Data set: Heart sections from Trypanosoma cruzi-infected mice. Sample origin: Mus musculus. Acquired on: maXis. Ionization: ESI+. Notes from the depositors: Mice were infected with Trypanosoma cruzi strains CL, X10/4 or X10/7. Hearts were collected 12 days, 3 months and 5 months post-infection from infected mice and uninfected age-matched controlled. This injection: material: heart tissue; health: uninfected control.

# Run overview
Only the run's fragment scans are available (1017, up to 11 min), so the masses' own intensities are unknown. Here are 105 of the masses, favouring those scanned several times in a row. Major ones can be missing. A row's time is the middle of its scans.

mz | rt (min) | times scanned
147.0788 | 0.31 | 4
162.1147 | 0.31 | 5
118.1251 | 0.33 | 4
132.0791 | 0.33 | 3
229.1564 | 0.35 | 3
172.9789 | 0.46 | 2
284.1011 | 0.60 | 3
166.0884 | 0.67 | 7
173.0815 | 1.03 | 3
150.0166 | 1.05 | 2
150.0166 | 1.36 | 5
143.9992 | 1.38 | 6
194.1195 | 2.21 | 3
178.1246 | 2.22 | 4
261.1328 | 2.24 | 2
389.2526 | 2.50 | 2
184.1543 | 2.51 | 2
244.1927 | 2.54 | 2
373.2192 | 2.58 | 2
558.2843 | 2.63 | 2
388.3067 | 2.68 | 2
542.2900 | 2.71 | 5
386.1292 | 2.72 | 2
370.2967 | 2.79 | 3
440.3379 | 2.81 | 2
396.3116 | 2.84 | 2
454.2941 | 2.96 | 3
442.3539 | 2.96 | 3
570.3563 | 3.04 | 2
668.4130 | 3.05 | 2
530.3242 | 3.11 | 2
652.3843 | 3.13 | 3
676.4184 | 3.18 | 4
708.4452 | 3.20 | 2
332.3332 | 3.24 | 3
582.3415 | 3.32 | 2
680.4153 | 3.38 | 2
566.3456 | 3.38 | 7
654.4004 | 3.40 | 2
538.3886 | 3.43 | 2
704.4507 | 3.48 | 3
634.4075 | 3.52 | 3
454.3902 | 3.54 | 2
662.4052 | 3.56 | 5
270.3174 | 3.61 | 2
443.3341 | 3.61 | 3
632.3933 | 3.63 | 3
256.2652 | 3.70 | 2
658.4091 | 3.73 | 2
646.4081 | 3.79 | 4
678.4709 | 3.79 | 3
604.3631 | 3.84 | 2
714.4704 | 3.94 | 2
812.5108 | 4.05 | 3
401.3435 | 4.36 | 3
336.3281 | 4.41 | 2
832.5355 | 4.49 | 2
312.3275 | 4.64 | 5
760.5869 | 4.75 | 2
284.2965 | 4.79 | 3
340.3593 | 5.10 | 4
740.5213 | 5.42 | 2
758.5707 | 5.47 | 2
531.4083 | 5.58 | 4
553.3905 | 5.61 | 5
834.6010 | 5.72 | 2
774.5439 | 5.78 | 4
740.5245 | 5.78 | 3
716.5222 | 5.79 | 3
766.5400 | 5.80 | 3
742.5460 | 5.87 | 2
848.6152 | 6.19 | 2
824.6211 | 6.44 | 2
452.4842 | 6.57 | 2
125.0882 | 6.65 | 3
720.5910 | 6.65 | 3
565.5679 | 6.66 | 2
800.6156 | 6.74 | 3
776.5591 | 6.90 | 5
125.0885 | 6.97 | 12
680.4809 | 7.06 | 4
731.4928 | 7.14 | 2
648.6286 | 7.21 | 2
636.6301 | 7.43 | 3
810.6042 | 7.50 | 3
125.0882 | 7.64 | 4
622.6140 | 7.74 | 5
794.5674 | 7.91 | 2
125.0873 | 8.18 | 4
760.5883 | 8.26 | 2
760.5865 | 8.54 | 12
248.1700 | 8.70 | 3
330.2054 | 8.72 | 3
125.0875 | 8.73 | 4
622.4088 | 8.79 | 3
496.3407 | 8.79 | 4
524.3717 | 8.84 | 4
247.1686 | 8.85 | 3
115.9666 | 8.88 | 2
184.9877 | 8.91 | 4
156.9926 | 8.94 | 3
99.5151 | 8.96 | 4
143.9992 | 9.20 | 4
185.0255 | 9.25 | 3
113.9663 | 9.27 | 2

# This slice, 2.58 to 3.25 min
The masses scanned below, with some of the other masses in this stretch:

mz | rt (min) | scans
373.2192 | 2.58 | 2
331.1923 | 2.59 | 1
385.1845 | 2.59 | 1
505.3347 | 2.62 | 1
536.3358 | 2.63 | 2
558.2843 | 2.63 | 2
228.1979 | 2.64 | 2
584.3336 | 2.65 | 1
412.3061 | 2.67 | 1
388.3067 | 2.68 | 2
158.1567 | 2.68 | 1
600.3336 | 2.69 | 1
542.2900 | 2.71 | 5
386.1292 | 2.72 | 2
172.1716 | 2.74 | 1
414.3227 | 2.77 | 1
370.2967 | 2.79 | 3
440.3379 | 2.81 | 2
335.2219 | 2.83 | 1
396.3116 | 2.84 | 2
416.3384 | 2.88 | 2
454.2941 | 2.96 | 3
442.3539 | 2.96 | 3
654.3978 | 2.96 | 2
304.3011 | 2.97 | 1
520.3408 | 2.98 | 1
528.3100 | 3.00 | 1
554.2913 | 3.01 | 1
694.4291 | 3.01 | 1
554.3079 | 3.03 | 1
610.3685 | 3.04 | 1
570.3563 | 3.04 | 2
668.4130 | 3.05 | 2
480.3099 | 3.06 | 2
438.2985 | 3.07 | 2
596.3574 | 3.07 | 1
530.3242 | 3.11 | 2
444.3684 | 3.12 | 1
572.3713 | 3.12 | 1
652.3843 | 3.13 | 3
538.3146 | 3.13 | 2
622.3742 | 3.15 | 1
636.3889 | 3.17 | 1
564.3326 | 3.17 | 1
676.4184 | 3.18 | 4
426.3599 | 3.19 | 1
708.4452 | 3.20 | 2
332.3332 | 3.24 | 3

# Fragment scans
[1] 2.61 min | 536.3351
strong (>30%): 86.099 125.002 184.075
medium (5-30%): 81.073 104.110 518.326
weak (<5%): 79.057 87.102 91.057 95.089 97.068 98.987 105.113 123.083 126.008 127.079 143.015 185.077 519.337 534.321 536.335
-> Ion formula C26H51NO8P+; adduct and structure open. This ion alone may not settle the call. Estimated probability 0.94.

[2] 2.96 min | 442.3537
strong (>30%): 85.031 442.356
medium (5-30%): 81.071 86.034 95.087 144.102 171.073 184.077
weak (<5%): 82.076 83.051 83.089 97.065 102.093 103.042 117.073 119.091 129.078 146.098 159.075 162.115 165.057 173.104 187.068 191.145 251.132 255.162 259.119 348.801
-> Ion formula probably C25H48NO5+. A better scan would help confirm this. Much of the strong signal is not assigned to this ion.

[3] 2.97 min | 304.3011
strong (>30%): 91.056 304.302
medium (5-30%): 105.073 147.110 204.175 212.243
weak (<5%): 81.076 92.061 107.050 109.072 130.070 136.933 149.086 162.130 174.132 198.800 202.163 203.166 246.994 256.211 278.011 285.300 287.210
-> Ion formula C21H38N+; adduct and structure open. A better scan would help confirm this. Much of the strong signal is not assigned to this ion.

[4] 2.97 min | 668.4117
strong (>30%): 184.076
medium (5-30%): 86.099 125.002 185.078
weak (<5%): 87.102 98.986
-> Ranked ion formulas (unconfirmed): C30H64NNaO11P+, score 0.16.

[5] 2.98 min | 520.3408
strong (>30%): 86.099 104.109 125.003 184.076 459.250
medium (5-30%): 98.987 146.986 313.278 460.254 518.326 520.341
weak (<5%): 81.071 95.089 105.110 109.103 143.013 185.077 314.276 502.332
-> Ion C26H51NO7P+, likely [M+H]+ of C26H50NO7P; structure open.

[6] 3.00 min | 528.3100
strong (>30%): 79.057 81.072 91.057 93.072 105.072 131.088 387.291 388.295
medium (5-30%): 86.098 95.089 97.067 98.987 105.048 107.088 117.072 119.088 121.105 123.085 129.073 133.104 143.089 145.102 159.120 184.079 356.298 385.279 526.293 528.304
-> Losses from the precursor: C2H8NO4P to 387.291. Ion formula probably C27H47NO7P+. A better scan would help confirm this. Much of the strong signal is not assigned to this ion.

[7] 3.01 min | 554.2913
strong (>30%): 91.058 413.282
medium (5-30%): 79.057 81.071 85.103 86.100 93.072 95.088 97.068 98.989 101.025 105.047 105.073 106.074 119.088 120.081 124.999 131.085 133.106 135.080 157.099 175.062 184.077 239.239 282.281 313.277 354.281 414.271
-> Small ions: 131.085 C10H11+, 120.081 C8H10N+, 81.071 C6H9+.

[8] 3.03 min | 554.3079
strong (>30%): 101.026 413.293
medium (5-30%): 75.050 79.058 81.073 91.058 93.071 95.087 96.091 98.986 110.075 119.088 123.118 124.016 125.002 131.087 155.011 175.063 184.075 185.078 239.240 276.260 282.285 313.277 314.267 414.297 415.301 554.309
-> Ion formula C25H49NO10P+; adduct and structure open. Estimated probability 0.99. Likely class: Glycerophospholipids.

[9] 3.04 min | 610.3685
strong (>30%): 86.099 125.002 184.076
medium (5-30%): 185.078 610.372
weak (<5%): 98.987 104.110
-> A weak lead: PC 21:1;O2, C29H56NO10P, [M+H]+. Estimated probability 0.97.

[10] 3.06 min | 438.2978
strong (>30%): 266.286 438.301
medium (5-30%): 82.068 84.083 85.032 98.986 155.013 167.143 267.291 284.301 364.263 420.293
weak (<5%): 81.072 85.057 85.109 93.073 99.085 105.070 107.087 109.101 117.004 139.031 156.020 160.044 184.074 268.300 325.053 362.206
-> Assigned ions: 364.263 C18H39NO4P+, 266.286 C18H36N+, 167.143 C11H19O+, 107.087 C8H11+. A weak lead: LPE O-16:1, C21H44NO6P, [M+H]+. Estimated probability 0.64.

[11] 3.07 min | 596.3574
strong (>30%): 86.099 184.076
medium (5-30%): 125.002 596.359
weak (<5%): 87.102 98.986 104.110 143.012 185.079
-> Probably PC 20:1;O2, C28H54NO10P, as [M+H]+. Estimated probability 0.78.

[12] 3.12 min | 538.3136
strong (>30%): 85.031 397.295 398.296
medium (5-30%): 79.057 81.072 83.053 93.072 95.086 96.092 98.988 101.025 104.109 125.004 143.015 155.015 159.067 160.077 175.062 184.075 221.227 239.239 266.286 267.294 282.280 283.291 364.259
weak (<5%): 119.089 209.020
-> Losses from the precursor: C2H8NO4P to 397.295. Ion formula probably C25H49NO9P+. A better scan would help confirm this. Estimated probability 0.73.

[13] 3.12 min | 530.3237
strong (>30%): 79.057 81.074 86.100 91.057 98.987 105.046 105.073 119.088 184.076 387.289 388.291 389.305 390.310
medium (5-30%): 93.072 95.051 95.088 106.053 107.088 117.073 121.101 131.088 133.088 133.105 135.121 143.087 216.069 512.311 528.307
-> Losses from the precursor: H2O to 512.311, C2H8NO4P to 389.305. Assigned product ions: 512.311 C27H47NO6P+, 389.305 C25H41O3+, 387.289 C25H39O3+, 143.087 C11H11+, 121.101 C9H13+. Ion formula C27H49NO7P+; adduct and structure open.

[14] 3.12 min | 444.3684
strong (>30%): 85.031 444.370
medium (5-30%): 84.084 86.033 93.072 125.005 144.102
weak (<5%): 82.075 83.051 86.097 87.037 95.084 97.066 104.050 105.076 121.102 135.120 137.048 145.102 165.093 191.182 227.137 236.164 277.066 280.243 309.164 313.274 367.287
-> Ion formula probably C25H50NO5+. Much of the strong signal is not assigned to this ion.

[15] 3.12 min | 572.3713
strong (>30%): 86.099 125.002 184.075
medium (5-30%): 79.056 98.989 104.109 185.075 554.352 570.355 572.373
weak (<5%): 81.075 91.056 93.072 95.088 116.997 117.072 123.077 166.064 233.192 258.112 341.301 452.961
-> Ion formula probably C28H56NNaO7P+. This ion alone may not settle the call. Estimated probability 0.64.

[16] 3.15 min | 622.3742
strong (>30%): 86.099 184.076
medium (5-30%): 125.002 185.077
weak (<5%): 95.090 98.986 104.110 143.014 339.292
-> Ion C30H57NO10P+, likely [M+H]+ of C30H56NO10P; structure open. Estimated probability 0.72. Likely class: Glycerophospholipids.

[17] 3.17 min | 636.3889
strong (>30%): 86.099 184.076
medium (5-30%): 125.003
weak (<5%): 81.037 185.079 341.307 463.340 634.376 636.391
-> Ion formula probably C31H59NO10P+.

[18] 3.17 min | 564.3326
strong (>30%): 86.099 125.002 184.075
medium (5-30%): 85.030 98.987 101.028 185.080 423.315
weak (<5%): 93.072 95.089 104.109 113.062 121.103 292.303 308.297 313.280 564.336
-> Losses from the precursor: C2H8NO4P to 423.315. Ion formula probably C27H51NO9P+. A better scan would help confirm this. Estimated probability 0.73.

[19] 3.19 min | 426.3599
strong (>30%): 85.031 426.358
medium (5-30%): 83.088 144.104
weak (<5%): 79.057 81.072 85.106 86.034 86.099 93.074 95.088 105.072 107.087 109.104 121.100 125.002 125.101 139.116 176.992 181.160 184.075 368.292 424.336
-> Ion formula C25H48NO4+; adduct and structure open. A better scan would help confirm this. Much of the strong signal is not assigned to this ion.

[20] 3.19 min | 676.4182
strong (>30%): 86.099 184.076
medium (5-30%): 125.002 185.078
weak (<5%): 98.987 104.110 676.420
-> A weak lead: PC 26:3;O2, C34H62NO10P, [M+H]+. Estimated probability 0.66.

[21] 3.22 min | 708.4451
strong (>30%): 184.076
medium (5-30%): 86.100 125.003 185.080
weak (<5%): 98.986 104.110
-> Ion formula probably C35H67NO11P+.

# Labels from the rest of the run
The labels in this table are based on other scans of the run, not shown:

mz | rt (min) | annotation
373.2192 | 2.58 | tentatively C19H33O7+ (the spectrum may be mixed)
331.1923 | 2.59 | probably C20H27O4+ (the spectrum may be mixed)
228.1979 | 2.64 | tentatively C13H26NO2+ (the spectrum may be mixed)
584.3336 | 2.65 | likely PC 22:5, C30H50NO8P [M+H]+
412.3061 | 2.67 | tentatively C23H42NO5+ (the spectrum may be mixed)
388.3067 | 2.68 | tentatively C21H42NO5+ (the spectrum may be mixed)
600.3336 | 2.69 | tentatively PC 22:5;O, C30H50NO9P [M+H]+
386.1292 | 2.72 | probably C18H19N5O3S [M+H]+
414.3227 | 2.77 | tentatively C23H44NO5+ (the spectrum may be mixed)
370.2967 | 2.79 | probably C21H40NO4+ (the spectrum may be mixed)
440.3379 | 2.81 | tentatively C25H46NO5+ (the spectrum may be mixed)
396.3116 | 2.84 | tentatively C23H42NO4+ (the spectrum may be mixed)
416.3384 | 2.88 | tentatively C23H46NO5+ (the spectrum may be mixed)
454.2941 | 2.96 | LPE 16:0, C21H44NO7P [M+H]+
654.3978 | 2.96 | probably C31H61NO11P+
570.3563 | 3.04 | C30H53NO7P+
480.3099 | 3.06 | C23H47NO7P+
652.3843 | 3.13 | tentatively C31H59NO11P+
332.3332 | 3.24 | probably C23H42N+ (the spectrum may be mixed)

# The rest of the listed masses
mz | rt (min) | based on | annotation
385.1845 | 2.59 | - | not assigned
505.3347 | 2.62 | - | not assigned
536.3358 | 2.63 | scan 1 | probably C26H51NO8P+
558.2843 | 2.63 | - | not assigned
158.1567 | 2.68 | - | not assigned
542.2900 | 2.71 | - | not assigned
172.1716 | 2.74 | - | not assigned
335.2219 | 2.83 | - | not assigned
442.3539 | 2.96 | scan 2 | tentatively C25H48NO5+ (the spectrum may be mixed)
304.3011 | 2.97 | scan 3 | probably C21H38N+ (the spectrum may be mixed)
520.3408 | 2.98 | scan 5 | probably C26H50NO7P [M+H]+
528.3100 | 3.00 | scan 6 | tentatively C27H47NO7P+ (the spectrum may be mixed)
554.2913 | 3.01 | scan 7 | not assigned
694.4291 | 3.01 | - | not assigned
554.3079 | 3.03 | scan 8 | C25H49NO10P+
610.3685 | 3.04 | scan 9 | tentatively PC 21:1;O2, C29H56NO10P [M+H]+
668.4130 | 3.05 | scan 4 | not assigned
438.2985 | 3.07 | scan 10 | tentatively LPE O-16:1, C21H44NO6P [M+H]+
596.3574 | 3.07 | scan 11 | likely PC 20:1;O2, C28H54NO10P [M+H]+
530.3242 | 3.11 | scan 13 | probably C27H49NO7P+
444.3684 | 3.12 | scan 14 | tentatively C25H50NO5+ (the spectrum may be mixed)
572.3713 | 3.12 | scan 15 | tentatively C28H56NNaO7P+
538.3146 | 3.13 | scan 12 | tentatively C25H49NO9P+
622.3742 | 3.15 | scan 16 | probably C30H56NO10P [M+H]+
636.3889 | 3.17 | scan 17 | tentatively C31H59NO10P+
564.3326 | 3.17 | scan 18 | tentatively C27H51NO9P+
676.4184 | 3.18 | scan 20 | tentatively PC 26:3;O2, C34H62NO10P [M+H]+
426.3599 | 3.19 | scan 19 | probably C25H48NO4+ (the spectrum may be mixed)
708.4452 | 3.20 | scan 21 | tentatively C35H67NO11P+